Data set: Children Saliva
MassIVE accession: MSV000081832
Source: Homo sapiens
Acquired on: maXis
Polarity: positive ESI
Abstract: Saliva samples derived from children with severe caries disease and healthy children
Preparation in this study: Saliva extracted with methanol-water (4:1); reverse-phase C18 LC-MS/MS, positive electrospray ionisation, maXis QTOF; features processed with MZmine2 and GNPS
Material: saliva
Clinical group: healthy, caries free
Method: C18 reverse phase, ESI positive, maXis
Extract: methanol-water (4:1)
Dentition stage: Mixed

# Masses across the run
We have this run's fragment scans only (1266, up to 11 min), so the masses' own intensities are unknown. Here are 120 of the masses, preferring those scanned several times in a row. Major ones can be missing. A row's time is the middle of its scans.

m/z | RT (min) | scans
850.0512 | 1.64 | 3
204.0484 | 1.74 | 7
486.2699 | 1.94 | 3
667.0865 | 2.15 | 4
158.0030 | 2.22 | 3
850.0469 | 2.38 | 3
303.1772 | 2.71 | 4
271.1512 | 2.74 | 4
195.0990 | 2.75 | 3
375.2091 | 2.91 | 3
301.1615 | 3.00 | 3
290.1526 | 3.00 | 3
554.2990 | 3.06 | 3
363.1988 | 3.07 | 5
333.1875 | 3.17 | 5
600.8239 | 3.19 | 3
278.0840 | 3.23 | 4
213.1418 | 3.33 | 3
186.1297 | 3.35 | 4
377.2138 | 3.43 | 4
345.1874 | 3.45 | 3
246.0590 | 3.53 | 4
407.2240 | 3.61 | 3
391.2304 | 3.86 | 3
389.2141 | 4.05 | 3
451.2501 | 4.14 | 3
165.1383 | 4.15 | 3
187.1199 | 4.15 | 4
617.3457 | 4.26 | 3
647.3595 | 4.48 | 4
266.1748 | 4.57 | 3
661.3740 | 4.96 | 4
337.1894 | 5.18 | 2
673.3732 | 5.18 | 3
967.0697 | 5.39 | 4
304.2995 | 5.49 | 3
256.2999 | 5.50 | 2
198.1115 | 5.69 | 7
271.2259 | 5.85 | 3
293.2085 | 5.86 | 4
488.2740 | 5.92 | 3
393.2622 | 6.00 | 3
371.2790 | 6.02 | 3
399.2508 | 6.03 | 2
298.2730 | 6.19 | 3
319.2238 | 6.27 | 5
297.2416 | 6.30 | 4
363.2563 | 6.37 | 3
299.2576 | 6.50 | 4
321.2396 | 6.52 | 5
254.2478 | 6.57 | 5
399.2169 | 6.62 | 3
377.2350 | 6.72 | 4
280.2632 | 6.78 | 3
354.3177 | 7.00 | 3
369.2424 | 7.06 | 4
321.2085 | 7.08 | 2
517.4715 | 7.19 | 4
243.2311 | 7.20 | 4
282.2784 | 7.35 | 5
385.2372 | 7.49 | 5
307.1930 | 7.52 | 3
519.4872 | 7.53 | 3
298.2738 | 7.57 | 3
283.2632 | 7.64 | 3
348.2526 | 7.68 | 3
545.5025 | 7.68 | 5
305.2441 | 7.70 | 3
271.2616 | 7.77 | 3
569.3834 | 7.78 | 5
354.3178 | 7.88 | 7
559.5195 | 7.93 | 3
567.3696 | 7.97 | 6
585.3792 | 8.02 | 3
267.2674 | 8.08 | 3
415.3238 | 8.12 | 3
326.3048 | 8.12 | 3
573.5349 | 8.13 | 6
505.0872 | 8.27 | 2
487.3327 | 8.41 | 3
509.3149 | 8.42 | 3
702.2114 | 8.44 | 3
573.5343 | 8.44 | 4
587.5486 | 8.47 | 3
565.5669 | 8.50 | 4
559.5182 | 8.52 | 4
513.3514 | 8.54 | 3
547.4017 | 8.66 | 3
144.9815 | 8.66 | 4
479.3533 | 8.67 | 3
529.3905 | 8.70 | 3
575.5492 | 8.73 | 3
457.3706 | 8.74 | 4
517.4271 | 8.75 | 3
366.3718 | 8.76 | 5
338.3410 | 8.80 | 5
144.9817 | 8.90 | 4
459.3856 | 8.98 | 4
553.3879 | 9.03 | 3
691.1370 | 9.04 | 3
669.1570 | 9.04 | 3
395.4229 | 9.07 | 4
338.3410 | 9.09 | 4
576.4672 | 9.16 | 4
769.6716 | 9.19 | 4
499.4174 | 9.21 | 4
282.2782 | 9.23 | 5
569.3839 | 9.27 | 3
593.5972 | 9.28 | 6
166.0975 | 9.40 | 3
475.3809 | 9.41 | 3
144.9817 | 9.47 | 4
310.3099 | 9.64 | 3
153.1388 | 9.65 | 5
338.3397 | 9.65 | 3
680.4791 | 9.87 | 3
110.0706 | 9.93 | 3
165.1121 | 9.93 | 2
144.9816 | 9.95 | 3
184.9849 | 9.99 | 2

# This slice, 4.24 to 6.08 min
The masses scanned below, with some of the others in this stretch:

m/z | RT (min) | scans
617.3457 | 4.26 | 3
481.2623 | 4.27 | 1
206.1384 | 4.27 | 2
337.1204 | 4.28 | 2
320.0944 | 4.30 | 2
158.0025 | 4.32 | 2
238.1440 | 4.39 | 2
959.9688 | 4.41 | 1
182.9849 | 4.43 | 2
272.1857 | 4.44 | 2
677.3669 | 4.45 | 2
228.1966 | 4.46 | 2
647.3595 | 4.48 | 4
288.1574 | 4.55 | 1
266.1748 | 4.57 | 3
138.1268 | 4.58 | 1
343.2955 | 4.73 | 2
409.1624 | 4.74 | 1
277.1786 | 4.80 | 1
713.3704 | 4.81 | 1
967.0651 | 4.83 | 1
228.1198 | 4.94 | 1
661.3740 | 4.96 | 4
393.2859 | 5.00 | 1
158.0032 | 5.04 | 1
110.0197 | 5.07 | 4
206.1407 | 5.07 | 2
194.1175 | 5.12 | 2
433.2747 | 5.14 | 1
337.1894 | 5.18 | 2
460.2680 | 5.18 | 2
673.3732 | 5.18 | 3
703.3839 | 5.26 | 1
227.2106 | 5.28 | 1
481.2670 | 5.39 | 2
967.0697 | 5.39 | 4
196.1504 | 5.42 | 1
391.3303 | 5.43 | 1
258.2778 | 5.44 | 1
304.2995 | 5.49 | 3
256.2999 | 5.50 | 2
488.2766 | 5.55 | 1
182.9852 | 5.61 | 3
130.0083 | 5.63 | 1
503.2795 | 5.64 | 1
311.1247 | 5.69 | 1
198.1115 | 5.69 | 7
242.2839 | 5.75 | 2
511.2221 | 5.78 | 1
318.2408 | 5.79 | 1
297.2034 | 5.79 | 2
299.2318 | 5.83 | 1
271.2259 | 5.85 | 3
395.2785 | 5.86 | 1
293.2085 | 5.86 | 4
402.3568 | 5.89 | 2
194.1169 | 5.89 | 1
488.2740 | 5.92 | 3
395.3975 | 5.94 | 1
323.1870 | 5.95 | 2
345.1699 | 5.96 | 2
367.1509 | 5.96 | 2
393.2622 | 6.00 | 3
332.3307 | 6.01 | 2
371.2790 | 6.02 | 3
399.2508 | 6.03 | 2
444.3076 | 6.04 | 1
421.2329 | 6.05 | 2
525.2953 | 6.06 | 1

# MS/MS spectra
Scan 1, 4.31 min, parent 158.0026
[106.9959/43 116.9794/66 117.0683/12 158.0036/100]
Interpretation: Likely inorganic or metal-containing ion. This scan alone may not settle the call. (p = 0.74)

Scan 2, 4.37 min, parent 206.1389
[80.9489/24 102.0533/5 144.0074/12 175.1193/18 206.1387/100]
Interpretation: Tentative composition C9H20NO4+.

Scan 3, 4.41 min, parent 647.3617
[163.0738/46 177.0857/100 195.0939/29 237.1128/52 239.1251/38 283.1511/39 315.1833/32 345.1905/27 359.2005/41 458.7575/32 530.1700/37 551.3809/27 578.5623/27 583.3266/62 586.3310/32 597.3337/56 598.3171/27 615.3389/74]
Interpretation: Ion C24H47N12O9+, likely [M+H]+ of C24H46N12O9; structure open. This scan alone may not settle the call. (p = 0.86).
Annotated peaks:
m/z 163.0738 C8H9N3O+•
Structure candidates for C24H46N12O9 [M+H]+, most likely first:
COCN(COC)c1nc(NCOCNc2nc(N(COC)COC)nc(N(COC)COC)n2)nc(N(COC)COC)n1, p=45%
not listed, p=55%

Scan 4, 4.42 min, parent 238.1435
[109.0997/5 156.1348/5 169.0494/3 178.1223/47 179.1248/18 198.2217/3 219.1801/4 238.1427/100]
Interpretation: Ion C13H20NO3+, likely [M+H]+ of C13H19NO3; structure open. (p = 0.79).
Annotated peaks:
m/z 178.1223 C11H16NO+ (loss of C2H4O2)
m/z 238.1427 C13H20NO3+ (precursor)

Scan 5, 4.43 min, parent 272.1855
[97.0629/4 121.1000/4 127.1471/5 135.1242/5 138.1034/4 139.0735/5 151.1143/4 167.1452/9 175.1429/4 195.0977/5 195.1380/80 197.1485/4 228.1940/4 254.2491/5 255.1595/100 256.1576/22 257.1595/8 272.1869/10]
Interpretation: Tentative composition C14H26NO4+. This scan alone may not settle the call. (p = 0.84).
Annotated peaks:
m/z 121.1000 C9H13+ (loss of C5H13NO4)
m/z 127.1471 C9H19+ (loss of C5H7NO4)
m/z 195.1380 C12H19O2+ (loss of C2H7NO2)
m/z 255.1595 C14H23O4+ (loss of NH3)
m/z 272.1869 C14H26NO4+ (precursor)

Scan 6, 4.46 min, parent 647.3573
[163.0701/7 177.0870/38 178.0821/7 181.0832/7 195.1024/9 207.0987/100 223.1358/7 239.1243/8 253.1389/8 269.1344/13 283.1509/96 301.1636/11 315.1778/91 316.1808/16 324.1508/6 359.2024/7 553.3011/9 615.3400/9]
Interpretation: [M+H]+ of C24H46N12O9; best candidate, uncertain: COCN(COC)c1nc(NCOCNc2nc(N(COC)COC)nc(N(COC)COC)n2)nc(N(COC)COC)n1. (p = 0.54).
Annotated peaks:
m/z 178.0821 C5H12N3O4+
m/z 181.0832 C6H9N6O+
m/z 195.1024 C11H15O3+
m/z 553.3011 C19H41N10O9+ (loss of C5H6N2)
Structure candidates for C24H46N12O9 [M+H]+, most likely first:
COCN(COC)c1nc(NCOCNc2nc(N(COC)COC)nc(N(COC)COC)n2)nc(N(COC)COC)n1, p=54%
not listed, p=46%

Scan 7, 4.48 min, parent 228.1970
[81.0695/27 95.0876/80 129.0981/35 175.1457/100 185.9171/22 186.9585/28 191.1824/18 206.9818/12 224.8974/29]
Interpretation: Tentative composition C13H26NO2+. Some main peaks are unassigned, so the spectrum may be mixed.

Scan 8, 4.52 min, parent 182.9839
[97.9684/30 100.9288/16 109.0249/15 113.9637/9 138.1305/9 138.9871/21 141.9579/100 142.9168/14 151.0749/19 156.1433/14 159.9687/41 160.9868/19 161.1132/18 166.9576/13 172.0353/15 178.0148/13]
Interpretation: Likely inorganic or metal-containing ion. This scan alone may not settle the call. (p = 0.72)

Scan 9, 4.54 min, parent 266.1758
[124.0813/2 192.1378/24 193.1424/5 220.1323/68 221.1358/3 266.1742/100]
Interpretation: Losses from the precursor: C2H6O to 220.1323. Formula candidates: C15H24NO3+ 0.46. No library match.

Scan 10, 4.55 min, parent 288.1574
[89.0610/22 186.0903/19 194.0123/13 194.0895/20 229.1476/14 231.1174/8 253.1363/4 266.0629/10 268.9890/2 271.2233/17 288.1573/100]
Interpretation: Tentative composition C15H23NNaO3+. This ion alone may not settle the call.

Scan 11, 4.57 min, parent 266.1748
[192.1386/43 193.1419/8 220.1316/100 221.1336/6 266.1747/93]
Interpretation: Ion C15H24NO3+, likely [M+H]+ of C15H23NO3; structure open. (p = 0.83).
Annotated peaks:
m/z 192.1386 C12H18NO+ (loss of C3H6O2)
m/z 220.1316 C13H18NO2+ (loss of C2H6O)
m/z 266.1747 C15H24NO3+ (precursor)

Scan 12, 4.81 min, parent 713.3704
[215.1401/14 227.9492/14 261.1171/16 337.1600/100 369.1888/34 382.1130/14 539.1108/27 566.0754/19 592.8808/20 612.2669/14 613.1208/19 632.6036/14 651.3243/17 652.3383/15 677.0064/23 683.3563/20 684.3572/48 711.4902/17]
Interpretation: Tentative composition C42H50N4NaO5+. This ion alone may not settle the call.

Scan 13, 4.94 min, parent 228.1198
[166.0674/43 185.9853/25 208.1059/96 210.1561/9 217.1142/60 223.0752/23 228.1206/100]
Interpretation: Tentative composition C9H19NNaO4+. This ion alone may not settle the call. Some main peaks are unassigned, so the spectrum may be mixed.

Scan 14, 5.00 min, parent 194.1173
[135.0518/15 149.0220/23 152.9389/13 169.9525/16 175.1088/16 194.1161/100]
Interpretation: Tentative composition C11H16NO2+.

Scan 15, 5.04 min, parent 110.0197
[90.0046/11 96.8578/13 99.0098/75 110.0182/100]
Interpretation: Likely inorganic or metal-containing ion. This scan alone may not settle the call. (p = 0.71)

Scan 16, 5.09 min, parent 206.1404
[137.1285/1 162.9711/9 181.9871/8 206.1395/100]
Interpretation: Tentative composition C9H20NO4+. This scan alone may not settle the call.

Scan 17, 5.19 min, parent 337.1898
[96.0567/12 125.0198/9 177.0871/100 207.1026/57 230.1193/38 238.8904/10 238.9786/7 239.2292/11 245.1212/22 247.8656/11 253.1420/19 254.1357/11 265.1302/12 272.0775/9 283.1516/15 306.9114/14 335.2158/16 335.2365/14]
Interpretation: Tentative composition C21H25N2O2+. This scan alone may not settle the call. Some main peaks are unassigned, so the spectrum may be mixed.

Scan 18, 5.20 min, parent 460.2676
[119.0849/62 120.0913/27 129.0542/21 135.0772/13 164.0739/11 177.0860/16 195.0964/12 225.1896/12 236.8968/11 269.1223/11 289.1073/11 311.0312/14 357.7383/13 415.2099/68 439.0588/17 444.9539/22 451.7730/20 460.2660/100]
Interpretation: Losses from the precursor: C2H7N to 415.2099. Small ions: 119.0849 C9H11+. Formula: undetermined. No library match.

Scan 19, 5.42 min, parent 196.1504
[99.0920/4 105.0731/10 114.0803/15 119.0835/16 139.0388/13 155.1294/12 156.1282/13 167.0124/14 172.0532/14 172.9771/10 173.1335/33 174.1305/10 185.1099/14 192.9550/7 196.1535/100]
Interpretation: Formula: undetermined. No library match.

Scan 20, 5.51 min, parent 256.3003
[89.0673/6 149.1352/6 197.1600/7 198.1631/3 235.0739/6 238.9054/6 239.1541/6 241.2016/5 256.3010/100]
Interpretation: Tentative composition C17H38N+.

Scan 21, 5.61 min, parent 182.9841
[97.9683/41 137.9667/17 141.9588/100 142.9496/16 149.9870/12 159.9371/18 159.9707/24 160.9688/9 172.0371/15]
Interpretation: Likely inorganic or metal-containing ion. This scan alone may not settle the call. (p = 0.76)

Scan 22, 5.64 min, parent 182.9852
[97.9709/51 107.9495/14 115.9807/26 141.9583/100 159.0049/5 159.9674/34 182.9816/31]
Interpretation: Likely inorganic or metal-containing ion. (p = 0.80)

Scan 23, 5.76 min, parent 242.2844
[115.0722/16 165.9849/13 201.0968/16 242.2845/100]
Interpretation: Ion formula C16H36N+; adduct and structure open.

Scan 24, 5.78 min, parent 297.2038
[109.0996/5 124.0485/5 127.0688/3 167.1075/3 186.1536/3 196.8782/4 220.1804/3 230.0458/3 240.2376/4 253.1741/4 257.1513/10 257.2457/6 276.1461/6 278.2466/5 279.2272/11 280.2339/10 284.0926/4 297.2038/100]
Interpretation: Ion formula C15H30NaO4+; adduct and structure open. This ion alone may not settle the call.

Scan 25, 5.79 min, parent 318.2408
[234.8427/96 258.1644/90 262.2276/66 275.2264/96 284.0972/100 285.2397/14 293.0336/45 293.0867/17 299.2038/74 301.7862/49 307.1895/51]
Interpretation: Tentative composition C18H33NNaO2+. This ion alone may not settle the call.

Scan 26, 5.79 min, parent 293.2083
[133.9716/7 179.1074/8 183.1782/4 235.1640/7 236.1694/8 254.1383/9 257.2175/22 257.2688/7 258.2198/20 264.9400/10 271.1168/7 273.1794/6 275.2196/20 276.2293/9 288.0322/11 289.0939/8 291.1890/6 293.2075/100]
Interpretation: Tentative composition C16H30NaO3+. This ion alone may not settle the call.

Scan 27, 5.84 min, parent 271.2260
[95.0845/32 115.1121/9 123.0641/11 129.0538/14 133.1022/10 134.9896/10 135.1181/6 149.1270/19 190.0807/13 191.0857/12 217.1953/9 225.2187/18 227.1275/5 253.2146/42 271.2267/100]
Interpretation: Tentative composition C16H31O3+. (p = 0.64).
Annotated peaks:
m/z 95.0845 C7H11+ (loss of C9H20O3)
m/z 115.1121 C7H15O+ (loss of C9H16O2)
m/z 129.0538 C6H9O3+ (loss of C10H22)
m/z 217.1953 C16H25+ (loss of 3 H2O)
m/z 253.2146 C16H29O2+ (loss of H2O)
m/z 271.2267 C16H31O3+ (precursor)
Structure candidates for C16H30O3 [M+H]+, most likely first:
8-Oxohexadecanoic acid, CCCCCCCCC(=O)CCCCCCC(=O)O, p=12%
5-Oxohexadecanoic acid, CCCCCCCCCCCC(=O)CCCC(=O)O, p=6%
9-Oxohexadecanoic acid, CCCCCCCC(=O)CCCCCCCC(=O)O, p=6%
7-Keto palmitic acid, CCCCCCCCCC(=O)CCCCCC(=O)O, p=3%
not listed, p=73%

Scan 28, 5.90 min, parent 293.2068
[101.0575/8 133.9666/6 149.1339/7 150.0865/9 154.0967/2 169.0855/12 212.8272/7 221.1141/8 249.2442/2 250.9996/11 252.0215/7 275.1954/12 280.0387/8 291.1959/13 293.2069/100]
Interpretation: Tentative composition C16H30NaO3+. This ion alone may not settle the call.

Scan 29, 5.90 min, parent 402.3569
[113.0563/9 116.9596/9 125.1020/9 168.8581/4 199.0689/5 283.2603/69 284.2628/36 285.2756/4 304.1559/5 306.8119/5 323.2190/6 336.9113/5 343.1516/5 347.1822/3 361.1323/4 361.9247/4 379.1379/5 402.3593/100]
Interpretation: Ion formula C23H48NO4+; adduct and structure open. This scan alone may not settle the call. Some main peaks are unassigned, so the spectrum may be mixed.

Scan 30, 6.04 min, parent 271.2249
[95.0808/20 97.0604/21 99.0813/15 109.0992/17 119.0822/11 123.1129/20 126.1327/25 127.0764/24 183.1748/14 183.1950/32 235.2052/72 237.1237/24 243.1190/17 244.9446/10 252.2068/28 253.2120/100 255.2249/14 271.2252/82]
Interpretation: Tentative composition C16H31O3+. This scan alone may not settle the call.

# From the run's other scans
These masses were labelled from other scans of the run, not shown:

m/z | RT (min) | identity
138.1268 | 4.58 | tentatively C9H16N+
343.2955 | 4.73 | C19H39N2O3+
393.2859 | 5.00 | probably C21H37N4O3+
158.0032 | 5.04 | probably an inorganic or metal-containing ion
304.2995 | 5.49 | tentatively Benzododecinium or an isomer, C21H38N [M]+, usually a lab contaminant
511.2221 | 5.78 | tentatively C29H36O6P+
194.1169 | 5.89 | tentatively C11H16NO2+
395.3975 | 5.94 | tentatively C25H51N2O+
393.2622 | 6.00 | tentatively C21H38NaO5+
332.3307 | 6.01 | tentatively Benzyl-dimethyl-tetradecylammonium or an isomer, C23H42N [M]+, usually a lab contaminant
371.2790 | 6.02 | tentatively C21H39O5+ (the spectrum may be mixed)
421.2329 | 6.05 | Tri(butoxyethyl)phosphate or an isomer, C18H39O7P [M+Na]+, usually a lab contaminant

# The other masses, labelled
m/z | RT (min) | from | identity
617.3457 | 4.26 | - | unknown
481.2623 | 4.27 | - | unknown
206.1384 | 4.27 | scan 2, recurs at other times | tentatively C9H20NO4+ (perhaps background, or a peak's tail)
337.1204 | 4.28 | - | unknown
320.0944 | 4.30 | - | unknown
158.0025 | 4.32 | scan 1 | probably an inorganic or metal-containing ion
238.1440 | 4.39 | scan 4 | probably C13H19NO3 [M+H]+
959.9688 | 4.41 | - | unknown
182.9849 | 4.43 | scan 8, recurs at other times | probably an inorganic or metal-containing ion (perhaps background, or a peak's tail)
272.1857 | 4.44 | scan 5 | tentatively C14H26NO4+
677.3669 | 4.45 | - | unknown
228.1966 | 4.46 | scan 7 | tentatively C13H26NO2+ (the spectrum may be mixed)
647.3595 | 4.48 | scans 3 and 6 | tentatively COCN(COC)c1nc(NCOCNc2nc(N(COC)COC)nc(N(COC)COC)n2)nc(N(COC)COC)n1, C24H46N12O9 [M+H]+, usually a lab contaminant
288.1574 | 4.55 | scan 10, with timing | probably [M+Na]+ of the molecule that gives 266.1748 (C15H23NO3)
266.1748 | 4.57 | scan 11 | probably C15H23NO3 [M+H]+
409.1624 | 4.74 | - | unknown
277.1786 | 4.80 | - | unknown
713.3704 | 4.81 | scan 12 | tentatively C42H50N4NaO5+
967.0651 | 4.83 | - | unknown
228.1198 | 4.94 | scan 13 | tentatively C9H19NNaO4+ (the spectrum may be mixed)
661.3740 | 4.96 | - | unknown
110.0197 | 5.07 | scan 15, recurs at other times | probably an inorganic or metal-containing ion (perhaps background, or a peak's tail)
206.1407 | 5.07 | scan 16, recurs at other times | tentatively C9H20NO4+ (perhaps background, or a peak's tail)
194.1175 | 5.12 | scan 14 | tentatively C11H16NO2+
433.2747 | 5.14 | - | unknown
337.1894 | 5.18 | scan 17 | tentatively C21H25N2O2+ (the spectrum may be mixed)
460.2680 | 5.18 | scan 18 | unknown
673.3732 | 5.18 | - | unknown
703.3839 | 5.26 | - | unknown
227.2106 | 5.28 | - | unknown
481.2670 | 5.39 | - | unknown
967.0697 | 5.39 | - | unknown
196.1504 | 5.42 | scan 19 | unknown
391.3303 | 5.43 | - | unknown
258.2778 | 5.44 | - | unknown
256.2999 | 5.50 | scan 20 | tentatively C17H38N+
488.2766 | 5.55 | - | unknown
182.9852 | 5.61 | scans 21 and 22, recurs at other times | probably an inorganic or metal-containing ion (perhaps background, or a peak's tail)
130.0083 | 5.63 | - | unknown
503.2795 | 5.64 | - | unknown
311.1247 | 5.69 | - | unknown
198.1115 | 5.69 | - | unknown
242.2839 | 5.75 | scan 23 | probably C16H36N+
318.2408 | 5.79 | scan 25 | tentatively C18H33NNaO2+
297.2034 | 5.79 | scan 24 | probably C15H30NaO4+
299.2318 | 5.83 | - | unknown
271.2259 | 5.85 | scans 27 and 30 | tentatively C16H31O3+
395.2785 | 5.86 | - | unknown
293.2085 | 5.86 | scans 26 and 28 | tentatively C16H30NaO3+
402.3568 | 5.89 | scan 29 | probably C23H48NO4+ (the spectrum may be mixed)
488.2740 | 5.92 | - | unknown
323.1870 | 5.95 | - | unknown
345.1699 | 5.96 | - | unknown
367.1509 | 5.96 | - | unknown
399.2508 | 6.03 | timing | probably [M+H]+ of the molecule that gives 421.2329 (Tri(butoxyethyl)phosphate or an isomer), usually a lab contaminant
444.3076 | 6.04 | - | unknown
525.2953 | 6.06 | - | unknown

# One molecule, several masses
- At 4.57 min, 2 masses probably come from one molecule, C15H23NO3: 266.1748 [M+H]+ and 288.1574 [M+Na]+.
- At 6.05 min, 2 masses probably come from one molecule, Tri(butoxyethyl)phosphate or an isomer (C18H39O7P), usually a lab contaminant: 421.2329 [M+Na]+ and 399.2508 [M+H]+.